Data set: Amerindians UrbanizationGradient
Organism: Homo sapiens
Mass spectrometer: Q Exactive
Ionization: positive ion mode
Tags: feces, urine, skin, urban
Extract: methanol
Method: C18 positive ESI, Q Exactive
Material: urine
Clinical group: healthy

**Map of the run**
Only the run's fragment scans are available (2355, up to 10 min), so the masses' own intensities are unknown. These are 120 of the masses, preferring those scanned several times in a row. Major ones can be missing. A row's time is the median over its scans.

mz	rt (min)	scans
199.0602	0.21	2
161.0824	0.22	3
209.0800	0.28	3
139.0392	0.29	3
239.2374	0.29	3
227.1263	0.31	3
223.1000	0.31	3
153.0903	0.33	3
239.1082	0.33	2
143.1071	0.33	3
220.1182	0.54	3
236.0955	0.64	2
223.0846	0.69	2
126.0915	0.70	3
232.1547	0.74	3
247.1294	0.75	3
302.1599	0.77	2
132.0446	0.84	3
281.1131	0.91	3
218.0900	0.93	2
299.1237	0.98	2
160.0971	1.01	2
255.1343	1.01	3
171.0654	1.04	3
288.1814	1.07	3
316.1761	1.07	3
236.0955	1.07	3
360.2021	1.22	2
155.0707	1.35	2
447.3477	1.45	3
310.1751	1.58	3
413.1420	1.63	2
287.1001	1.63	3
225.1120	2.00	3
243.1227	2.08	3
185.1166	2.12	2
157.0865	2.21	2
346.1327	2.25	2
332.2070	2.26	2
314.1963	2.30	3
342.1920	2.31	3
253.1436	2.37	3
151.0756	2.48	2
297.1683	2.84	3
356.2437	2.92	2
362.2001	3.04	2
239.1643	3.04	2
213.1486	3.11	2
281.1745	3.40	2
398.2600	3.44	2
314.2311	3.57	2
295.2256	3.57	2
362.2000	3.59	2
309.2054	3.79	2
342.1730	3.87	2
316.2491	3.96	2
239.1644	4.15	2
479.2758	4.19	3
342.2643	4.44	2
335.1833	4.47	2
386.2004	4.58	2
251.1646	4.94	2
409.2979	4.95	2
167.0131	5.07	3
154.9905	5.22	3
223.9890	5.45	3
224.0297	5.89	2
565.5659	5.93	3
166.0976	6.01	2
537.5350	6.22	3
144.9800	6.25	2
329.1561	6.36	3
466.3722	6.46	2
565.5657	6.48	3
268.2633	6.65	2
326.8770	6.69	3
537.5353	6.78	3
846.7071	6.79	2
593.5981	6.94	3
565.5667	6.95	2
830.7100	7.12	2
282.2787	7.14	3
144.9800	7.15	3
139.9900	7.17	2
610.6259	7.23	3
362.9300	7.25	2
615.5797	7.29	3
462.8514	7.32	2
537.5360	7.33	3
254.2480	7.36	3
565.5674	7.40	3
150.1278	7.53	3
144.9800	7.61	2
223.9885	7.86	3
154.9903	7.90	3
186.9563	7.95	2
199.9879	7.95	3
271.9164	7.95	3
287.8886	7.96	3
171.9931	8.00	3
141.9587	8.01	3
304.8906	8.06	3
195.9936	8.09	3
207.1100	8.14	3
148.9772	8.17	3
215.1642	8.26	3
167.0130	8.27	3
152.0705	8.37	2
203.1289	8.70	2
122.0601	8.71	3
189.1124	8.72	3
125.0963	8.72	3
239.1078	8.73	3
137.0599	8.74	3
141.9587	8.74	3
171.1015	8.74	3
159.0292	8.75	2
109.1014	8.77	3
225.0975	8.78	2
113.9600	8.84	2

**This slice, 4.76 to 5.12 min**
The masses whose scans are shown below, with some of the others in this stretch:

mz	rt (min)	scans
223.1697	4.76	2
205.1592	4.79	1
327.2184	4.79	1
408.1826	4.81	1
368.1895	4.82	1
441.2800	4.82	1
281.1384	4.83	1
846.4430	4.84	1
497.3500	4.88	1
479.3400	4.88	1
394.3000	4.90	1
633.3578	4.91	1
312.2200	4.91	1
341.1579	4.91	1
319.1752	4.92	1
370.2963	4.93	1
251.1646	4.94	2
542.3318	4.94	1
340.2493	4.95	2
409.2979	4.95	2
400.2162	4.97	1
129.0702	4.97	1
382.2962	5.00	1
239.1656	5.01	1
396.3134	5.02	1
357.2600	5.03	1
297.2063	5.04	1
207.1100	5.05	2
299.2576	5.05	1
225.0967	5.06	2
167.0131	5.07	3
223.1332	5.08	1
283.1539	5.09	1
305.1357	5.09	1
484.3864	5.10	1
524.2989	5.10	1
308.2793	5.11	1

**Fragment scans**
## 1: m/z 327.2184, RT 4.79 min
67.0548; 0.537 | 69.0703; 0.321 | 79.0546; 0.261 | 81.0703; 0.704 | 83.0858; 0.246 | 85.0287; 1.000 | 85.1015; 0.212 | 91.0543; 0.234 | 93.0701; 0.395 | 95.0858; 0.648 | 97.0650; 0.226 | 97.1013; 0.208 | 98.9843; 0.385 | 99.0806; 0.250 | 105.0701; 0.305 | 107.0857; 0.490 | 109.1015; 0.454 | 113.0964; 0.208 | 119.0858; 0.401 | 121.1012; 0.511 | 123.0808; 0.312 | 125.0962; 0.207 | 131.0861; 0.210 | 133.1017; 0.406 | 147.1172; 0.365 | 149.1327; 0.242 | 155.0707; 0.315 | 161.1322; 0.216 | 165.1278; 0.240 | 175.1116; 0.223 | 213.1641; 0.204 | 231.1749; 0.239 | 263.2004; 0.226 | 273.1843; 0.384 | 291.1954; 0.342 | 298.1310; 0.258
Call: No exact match. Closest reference: Acaranoic acid, CCCCCCCCCCC1CC(C(=O)O)C(C)C(=O)O1 ([M+H]+ 299.2217), shifted by +27.9949 (+CO). That gives C18H30O5 ([M+H]+). The scaffold is a hypothesis.
Peak assignments: 291.1954 C18H27O3+ loss of 2 H2O; 273.1843 C18H25O2+ loss of 3 H2O; 263.2004 C17H27O2+ loss of CH2O2 + H2O; 175.1116 C12H15O+; 165.1278 C11H17O+; 161.1322 C12H17+; 155.0707 C8H11O3+; 149.1327 C11H17+; 147.1172 C11H15+; 133.1017 C10H13+; 125.0962 C8H13O+; 123.0808 C8H11O+; 121.1012 C9H13+; 119.0858 C9H11+; 109.1015 C8H13+; 107.0857 C8H11+; 105.0701 C8H9+; 99.0806 C6H11O+; 97.1013 C7H13+; 97.0650 C6H9O+; 95.0858 C7H11+; 93.0701 C7H9+; 91.0543 C7H7+; 83.0858 C6H11+; 81.0703 C6H9+; 79.0546 C6H7+; 69.0703 C5H9+; 67.0548 C5H7+

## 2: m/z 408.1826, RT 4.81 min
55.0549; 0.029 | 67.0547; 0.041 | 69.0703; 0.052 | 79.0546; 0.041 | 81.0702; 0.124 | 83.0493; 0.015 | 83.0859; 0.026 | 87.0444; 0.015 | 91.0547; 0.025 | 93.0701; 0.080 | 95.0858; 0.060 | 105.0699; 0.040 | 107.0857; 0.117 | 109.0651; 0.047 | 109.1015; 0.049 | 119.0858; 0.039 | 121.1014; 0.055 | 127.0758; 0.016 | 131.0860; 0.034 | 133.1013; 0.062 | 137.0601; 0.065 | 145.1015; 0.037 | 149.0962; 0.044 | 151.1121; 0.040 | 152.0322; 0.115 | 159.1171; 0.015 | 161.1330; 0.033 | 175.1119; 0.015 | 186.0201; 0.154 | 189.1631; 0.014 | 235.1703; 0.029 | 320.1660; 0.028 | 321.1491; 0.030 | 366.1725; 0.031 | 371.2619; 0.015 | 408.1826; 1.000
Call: Ion C19H31NNaO5S+, likely [M+Na]+ of C19H31NO5S; structure open. Class: Carboxylic acids and derivatives. A better scan would help confirm this.
Peak assignments: 408.1826 C19H31NNaO5S+ precursor; 366.1725 C17H29NNaO4S+ loss of C2H2O; 321.1491 C16H26NaO3S+ loss of C3H5NO2; 320.1660 C16H27NNaO2S+ loss of C3H4O3; 235.1703 C15H23O2+; 189.1631 C14H21+; 186.0201 C5H9NNaO3S+; 175.1119 C12H15O+; 161.1330 C12H17+; 159.1171 C12H15+; 152.0322 C5H7NNaO3+; 151.1121 C10H15O+; 149.0962 C10H13O+; 145.1015 C11H13+; 137.0601 C8H9O2+; 133.1013 C10H13+; 131.0860 C10H11+; 127.0758 C7H11O2+; 121.1014 C9H13+; 119.0858 C9H11+; 109.1015 C8H13+; 109.0651 C7H9O+; 107.0857 C8H11+; 105.0699 C8H9+; 95.0858 C7H11+; 93.0701 C7H9+; 91.0547 C7H7+; 87.0444 C4H7O2+; 83.0859 C6H11+; 83.0493 C5H7O+; 81.0702 C6H9+; 79.0546 C6H7+; 69.0703 C5H9+; 67.0547 C5H7+; 55.0549 C4H7+

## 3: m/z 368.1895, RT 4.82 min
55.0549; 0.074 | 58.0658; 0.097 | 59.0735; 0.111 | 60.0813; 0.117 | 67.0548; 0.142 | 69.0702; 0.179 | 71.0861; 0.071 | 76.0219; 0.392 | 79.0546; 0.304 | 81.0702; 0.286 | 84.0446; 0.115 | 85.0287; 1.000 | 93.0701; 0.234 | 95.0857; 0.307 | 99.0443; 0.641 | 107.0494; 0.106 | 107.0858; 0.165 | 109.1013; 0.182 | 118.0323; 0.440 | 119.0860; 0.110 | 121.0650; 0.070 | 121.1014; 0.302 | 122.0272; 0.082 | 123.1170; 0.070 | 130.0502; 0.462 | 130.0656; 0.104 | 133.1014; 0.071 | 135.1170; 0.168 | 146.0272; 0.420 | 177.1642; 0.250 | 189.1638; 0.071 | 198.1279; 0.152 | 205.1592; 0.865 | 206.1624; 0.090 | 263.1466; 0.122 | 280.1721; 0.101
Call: Tentative composition C19H30NO4S+. Class: Carboxylic acids and derivatives.
Peak assignments: 280.1721 C16H26NOS+ loss of C3H4O3; 263.1466 C16H23OS+; 205.1592 C14H21O+; 198.1279 C14H16N+; 189.1638 C14H21+; 177.1642 C13H21+; 146.0272 C5H8NO2S+; 135.1170 C10H15+; 133.1014 C10H13+; 130.0656 C9H8N+; 130.0502 C5H8NO3+; 123.1170 C9H15+; 122.0272 C3H8NO2S+; 121.1014 C9H13+; 121.0650 C8H9O+; 119.0860 C9H11+; 118.0323 C4H8NOS+; 109.1013 C8H13+; 107.0858 C8H11+; 107.0494 C7H7O+; 99.0443 C5H7O2+; 95.0857 C7H11+; 93.0701 C7H9+; 85.0287 C4H5O2+; 84.0446 C4H6NO+; 81.0702 C6H9+; 79.0546 C6H7+; 76.0219 C2H6NS+; 71.0861 C5H11+; 69.0702 C5H9+; 67.0548 C5H7+; 60.0813 C3H10N+; 58.0658 C3H8N+; 55.0549 C4H7+

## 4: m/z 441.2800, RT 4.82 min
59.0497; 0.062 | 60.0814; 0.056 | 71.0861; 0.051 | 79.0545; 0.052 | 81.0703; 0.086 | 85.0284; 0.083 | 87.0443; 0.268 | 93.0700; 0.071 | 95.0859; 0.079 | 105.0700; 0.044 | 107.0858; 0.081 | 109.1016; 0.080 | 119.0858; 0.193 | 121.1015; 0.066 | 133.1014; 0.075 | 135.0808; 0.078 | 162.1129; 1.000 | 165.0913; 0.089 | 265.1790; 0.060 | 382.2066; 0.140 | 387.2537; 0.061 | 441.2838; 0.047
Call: Precursor loses C3H9N to 382.2066. By mass alone: 162.1129 C7H16NO3+, 135.0808 C9H11O+, 133.1014 C10H13+, 121.1015 C9H13+, 119.0858 C9H11+, 109.1016 C8H13+, 107.0858 C8H11+, 95.0859 C7H11+, 93.0700 C7H9+, 87.0443 C4H7O2+, 85.0284 C4H5O2+, 81.0703 C6H9+, 79.0545 C6H7+, 71.0861 C5H11+, 60.0814 C3H10N+, 59.0497 C3H7O+. No confident formula. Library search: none.

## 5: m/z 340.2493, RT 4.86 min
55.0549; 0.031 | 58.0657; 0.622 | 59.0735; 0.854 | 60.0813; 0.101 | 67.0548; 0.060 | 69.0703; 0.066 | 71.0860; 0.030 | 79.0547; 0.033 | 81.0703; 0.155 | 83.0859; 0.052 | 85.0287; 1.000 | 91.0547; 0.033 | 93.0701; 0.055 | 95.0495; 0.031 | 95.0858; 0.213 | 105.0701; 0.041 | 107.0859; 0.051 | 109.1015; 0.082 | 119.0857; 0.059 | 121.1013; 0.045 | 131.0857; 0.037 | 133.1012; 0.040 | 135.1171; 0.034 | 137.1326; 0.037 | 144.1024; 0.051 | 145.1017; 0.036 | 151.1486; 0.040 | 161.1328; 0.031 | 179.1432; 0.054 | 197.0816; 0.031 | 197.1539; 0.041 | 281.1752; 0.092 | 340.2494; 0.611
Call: acylcarnitine; CAR 12:2; C19H33NO4; [M+H]+.
Peak assignments: 340.2494 C19H34NO4+ precursor; 281.1752 C16H25O4+ loss of C3H9N; 197.1539 C12H21O2+; 179.1432 C12H19O+; 151.1486 C11H19+; 144.1024 C7H14NO2+; 121.1013 C9H13+; 119.0857 C9H11+; 109.1015 C8H13+; 107.0859 C8H11+; 105.0701 C8H9+; 95.0858 C7H11+; 93.0701 C7H9+; 85.0287 C4H5O2+; 83.0859 C6H11+; 81.0703 C6H9+; 69.0703 C5H9+; 67.0548 C5H7+; 60.0813 C3H10N+; 58.0657 C3H8N+

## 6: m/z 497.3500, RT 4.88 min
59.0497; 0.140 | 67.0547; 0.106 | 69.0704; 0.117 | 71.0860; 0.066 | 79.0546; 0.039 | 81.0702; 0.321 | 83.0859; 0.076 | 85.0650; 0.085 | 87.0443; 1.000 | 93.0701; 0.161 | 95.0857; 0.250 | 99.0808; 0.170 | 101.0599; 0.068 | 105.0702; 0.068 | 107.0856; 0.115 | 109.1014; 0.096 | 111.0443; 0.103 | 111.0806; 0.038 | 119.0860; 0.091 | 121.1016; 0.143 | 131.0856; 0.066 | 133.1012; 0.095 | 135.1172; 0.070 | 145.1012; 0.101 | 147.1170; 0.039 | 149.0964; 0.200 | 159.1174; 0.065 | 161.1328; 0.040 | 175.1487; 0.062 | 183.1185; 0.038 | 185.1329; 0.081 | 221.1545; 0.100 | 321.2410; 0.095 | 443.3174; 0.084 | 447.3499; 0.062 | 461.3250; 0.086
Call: Tentative composition C28H49O7+. Another ion of the same compound would help confirm this.
Peak assignments: 461.3250 C28H45O5+ loss of 2 H2O; 443.3174 C28H43O4+ loss of 3 H2O; 221.1545 C14H21O2+; 185.1329 C14H17+; 175.1487 C13H19+; 161.1328 C12H17+; 159.1174 C12H15+; 149.0964 C10H13O+; 145.1012 C11H13+; 135.1172 C10H15+; 133.1012 C10H13+; 131.0856 C10H11+; 121.1016 C9H13+; 119.0860 C9H11+; 111.0443 C6H7O2+; 109.1014 C8H13+; 107.0856 C8H11+; 105.0702 C8H9+; 101.0599 C5H9O2+; 99.0808 C6H11O+; 95.0857 C7H11+; 93.0701 C7H9+; 87.0443 C4H7O2+; 85.0650 C5H9O+; 83.0859 C6H11+; 81.0702 C6H9+; 71.0860 C5H11+; 69.0704 C5H9+; 67.0547 C5H7+; 59.0497 C3H7O+

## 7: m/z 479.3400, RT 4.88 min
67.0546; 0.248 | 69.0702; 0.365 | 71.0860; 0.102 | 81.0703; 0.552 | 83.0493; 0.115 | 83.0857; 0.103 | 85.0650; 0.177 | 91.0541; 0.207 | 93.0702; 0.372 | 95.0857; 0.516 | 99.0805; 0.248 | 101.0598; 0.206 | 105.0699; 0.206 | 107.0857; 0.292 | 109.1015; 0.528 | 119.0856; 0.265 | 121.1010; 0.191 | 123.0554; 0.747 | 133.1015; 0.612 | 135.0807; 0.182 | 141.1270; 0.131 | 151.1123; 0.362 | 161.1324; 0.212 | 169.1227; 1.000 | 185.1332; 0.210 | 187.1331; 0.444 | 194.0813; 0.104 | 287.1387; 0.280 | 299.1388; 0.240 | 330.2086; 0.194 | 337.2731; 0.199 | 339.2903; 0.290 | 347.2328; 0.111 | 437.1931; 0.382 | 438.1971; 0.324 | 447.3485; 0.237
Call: Composition C28H47O6+; not identified further. A better scan would help confirm this.
Ranked candidates for C28H46O6 [M+H]+: 0.04 CCC(O)C(C)C1OC1CC(C)(O)C=CC=C(C)C1OC(=O)CC(O)CCC(C)CC=CC1C; 0.03 CCC(OC)C(C)C1OC1C(O)C(C)C=CC=C(C)C1OC(=O)CC(O)CCCCC=CC1C; 0.03 C=CCOC(=O)CC1CCC(C)C(C(C)=CC=CC(C)CC2(C)OC2C(C)C(OC)C(C)O)O1; 0.90 something else
Peak assignments: 339.2903 C21H39O3+; 337.2731 C21H37O3+; 187.1331 C10H19O3+; 185.1332 C14H17+; 169.1227 C10H17O2+; 161.1324 C12H17+; 151.1123 C10H15O+; 141.1270 C9H17O+; 135.0807 C9H11O+; 133.1015 C10H13+; 121.1010 C9H13+; 119.0856 C9H11+; 109.1015 C8H13+; 107.0857 C8H11+; 105.0699 C8H9+; 101.0598 C5H9O2+; 99.0805 C6H11O+; 95.0857 C7H11+; 93.0702 C7H9+; 91.0541 C7H7+; 85.0650 C5H9O+; 83.0857 C6H11+; 83.0493 C5H7O+; 81.0703 C6H9+; 71.0860 C5H11+; 69.0702 C5H9+; 67.0546 C5H7+

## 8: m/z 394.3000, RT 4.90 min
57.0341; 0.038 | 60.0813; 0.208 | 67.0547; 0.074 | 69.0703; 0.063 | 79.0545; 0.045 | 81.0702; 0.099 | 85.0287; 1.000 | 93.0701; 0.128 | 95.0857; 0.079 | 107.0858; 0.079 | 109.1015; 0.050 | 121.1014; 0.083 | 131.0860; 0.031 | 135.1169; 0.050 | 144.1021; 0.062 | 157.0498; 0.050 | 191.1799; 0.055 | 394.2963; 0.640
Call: By mass alone: 135.1169 C10H15+, 121.1014 C9H13+, 107.0858 C8H11+, 95.0857 C7H11+, 93.0701 C7H9+, 85.0287 C4H5O2+, 81.0702 C6H9+, 69.0703 C5H9+, 67.0547 C5H7+, 60.0813 C3H10N+. Often a marker: 85.0287 (the acylcarnitine marker); isomers are possible. No confident formula. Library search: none.

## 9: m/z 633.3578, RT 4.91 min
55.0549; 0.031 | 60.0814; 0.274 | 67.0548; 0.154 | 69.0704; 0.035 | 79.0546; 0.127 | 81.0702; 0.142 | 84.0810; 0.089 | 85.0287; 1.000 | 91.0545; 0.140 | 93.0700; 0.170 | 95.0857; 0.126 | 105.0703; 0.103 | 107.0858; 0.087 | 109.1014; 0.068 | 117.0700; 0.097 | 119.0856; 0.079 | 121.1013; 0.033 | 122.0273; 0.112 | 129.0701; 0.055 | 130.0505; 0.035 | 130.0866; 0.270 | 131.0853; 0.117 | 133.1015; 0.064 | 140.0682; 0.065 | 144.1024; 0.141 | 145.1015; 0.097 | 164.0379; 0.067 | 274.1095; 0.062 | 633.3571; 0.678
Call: By mass alone: 145.1015 C11H13+, 144.1024 C7H14NO2+, 133.1015 C10H13+, 131.0853 C10H11+, 130.0866 C6H12NO2+, 129.0701 C10H9+, 119.0856 C9H11+, 117.0700 C9H9+, 109.1014 C8H13+, 107.0858 C8H11+, 105.0703 C8H9+, 95.0857 C7H11+, 93.0700 C7H9+, 91.0545 C7H7+, 85.0287 C4H5O2+, 84.0810 C5H10N+, 81.0702 C6H9+, 79.0546 C6H7+, 67.0548 C5H7+, 60.0814 C3H10N+. Often a marker: 85.0287 (the acylcarnitine marker); isomers are possible. Ranked ion formulas (unconfirmed): C34H53N2O7S+, score 0.15. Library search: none.

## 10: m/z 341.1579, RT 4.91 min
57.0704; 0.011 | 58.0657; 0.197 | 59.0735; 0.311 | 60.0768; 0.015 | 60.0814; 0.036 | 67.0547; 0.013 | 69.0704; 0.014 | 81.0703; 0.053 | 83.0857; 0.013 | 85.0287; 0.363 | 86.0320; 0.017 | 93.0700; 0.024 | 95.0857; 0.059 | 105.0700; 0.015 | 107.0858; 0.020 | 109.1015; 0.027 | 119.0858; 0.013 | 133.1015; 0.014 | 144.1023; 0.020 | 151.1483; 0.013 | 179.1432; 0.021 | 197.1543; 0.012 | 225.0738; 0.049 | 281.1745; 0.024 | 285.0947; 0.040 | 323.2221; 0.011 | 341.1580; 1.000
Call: Tentative composition C15H26NaO7+. Another ion of the same compound would help confirm this.
Peak assignments: 341.1580 C15H26NaO7+ precursor; 285.0947 C11H18NaO7+ loss of C4H8; 225.0738 C9H14NaO5+; 179.1432 C12H19O+; 109.1015 C8H13+; 107.0858 C8H11+; 105.0700 C8H9+; 95.0857 C7H11+; 93.0700 C7H9+; 85.0287 C4H5O2+; 81.0703 C6H9+

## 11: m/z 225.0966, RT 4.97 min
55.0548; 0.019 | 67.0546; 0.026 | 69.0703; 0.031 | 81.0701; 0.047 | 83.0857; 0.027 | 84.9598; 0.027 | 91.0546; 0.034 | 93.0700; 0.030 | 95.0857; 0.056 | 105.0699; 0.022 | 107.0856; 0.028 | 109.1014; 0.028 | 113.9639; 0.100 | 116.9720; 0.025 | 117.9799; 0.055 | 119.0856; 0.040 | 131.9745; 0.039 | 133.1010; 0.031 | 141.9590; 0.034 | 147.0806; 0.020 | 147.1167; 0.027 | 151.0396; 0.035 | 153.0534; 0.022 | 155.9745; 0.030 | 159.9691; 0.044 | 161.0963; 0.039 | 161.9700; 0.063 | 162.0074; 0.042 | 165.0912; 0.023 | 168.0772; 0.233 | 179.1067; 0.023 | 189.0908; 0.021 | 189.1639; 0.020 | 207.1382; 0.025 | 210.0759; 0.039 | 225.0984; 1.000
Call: By mass alone: 91.0546 C7H7+, 81.0701 C6H9+, 69.0703 C5H9+, 67.0546 C5H7+, 55.0548 C4H7+. No confident formula. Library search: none.

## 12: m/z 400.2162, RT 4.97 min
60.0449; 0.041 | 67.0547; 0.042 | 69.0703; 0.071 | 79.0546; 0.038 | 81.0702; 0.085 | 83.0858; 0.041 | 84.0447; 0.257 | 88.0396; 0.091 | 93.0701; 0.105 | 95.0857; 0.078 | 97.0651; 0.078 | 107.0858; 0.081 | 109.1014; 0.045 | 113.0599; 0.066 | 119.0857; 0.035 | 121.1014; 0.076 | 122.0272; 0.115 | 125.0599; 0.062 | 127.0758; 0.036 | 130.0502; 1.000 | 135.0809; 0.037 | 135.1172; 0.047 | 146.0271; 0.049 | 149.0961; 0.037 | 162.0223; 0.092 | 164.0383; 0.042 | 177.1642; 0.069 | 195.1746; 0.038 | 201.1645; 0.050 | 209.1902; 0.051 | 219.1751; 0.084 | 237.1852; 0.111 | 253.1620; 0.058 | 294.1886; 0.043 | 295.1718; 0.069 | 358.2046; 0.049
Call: Ranked ion formulas (unconfirmed): C20H34NO5S+, score 0.74. Assuming C20H34NO5S+: fragment formulas: 358.2046 C18H32NO4S+, 295.1718 C17H27O2S+, 294.1886 C17H28NOS+, 253.1620 C15H25OS+, 237.1852 C15H25O2+, 219.1751 C15H23O+, 209.1902 C14H25O+, 201.1645 C15H21+, 177.1642 C13H21+, 164.0383 C5H10NO3S+, 162.0223 C5H8NO3S+, 146.0271 C5H8NO2S+, 135.1172 C10H15+, 130.0502 C5H8NO3+, 125.0599 C7H9O2+, 122.0272 C3H8NO2S+, 121.1014 C9H13+, 113.0599 C6H9O2+, 109.1014 C8H13+, 107.0858 C8H11+, 97.0651 C6H9O+, 95.0857 C7H11+, 93.0701 C7H9+, 88.0396 C3H6NO2+, 84.0447 C4H6NO+, 83.0858 C6H11+, 81.0702 C6H9+, 69.0703 C5H9+, 67.0547 C5H7+, 60.0449 C2H6NO+. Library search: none.

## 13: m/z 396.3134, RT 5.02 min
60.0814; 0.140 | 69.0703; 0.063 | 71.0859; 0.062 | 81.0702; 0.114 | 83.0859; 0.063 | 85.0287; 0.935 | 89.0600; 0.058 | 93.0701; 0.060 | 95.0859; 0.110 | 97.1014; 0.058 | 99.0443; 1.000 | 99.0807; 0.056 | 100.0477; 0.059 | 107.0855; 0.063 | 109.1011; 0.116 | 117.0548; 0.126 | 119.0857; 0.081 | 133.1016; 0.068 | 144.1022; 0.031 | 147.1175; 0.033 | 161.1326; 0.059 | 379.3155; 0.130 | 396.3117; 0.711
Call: CAR 16:2, C23H41NO4, [M+H]+; acylcarnitine by its class-specific fragments.
Peak assignments: 396.3117 C23H42NO4+ precursor; 161.1326 C12H17+; 133.1016 C10H13+; 119.0857 C9H11+; 117.0548 C5H9O3+; 109.1011 C8H13+; 107.0855 C8H11+; 99.0807 C6H11O+; 99.0443 C5H7O2+; 97.1014 C7H13+; 95.0859 C7H11+; 93.0701 C7H9+; 85.0287 C4H5O2+; 83.0859 C6H11+; 81.0702 C6H9+; 71.0859 C5H11+; 69.0703 C5H9+; 60.0814 C3H10N+

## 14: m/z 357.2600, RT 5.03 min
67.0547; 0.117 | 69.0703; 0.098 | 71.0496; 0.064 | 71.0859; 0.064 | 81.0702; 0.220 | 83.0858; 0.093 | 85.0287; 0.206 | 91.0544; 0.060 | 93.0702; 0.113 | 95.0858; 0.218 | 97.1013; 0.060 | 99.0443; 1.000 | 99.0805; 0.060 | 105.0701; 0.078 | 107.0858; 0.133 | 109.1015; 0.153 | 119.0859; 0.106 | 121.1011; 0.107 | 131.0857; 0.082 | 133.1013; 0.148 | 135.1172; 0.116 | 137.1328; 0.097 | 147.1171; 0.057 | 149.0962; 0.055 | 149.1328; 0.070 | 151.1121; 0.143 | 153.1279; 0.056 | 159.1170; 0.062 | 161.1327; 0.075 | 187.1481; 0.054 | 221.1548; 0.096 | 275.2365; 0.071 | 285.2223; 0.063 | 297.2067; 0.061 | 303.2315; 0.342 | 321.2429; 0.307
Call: By mass alone: 161.1327 C12H17+, 159.1170 C12H15+, 153.1279 C10H17O+, 151.1121 C10H15O+, 149.1328 C11H17+, 147.1171 C11H15+, 137.1328 C10H17+, 135.1172 C10H15+, 133.1013 C10H13+, 131.0857 C10H11+, 121.1011 C9H13+, 119.0859 C9H11+, 109.1015 C8H13+, 107.0858 C8H11+, 105.0701 C8H9+, 99.0443 C5H7O2+, 97.1013 C7H13+, 95.0858 C7H11+, 93.0702 C7H9+, 91.0544 C7H7+, 85.0287 C4H5O2+, 83.0858 C6H11+, 81.0702 C6H9+, 71.0859 C5H11+, 71.0496 C4H7O+, 69.0703 C5H9+, 67.0547 C5H7+. No confident formula. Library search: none.

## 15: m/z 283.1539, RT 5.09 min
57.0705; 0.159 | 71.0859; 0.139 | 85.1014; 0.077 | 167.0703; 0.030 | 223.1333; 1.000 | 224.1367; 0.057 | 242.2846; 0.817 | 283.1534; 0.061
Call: Tentative composition C15H23O5+. The call may need more than this one scan.
Peak assignments: 283.1534 C15H23O5+ precursor; 223.1333 C13H19O3+ loss of C2H4O2; 85.1014 C6H13+; 71.0859 C5H11+; 57.0705 C4H9+

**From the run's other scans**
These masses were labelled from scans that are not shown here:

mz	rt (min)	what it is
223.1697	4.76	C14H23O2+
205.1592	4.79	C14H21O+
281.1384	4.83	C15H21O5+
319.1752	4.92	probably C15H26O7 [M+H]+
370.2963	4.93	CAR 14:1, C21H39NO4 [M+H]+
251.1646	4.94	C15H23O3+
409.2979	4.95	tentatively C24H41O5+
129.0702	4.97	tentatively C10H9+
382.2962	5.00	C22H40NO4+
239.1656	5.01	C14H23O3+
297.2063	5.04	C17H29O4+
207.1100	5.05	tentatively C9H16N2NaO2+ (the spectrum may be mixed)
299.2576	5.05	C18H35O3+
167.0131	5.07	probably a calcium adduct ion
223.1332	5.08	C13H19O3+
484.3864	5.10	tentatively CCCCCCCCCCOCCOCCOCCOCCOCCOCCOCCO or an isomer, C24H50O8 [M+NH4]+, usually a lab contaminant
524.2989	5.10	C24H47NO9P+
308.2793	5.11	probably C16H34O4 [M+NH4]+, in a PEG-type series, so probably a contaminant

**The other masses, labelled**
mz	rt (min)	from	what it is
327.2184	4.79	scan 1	probably C18H30O5 [M+H]+
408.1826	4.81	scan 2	probably C19H31NO5S [M+Na]+
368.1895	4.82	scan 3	tentatively C19H30NO4S+
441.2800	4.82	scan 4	unknown
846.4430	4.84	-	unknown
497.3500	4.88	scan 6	tentatively C28H49O7+
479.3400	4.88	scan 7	probably C28H47O6+
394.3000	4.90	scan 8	unknown
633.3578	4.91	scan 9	unknown
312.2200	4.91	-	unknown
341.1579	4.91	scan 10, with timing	probably [M+Na]+ of the molecule that gives 319.1752 (C15H26O7)
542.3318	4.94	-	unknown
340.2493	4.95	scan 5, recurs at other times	CAR 12:2, C19H33NO4 [M+H]+ (perhaps background, or a peak's tail)
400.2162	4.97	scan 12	unknown
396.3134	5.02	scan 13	CAR 16:2, C23H41NO4 [M+H]+
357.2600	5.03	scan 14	unknown
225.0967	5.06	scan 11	unknown
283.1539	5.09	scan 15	tentatively C15H23O5+
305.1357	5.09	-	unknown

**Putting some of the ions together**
- At 4.92 min, 2 masses probably come from one molecule, C15H26O7: 319.1752 [M+H]+ and 341.1579 [M+Na]+.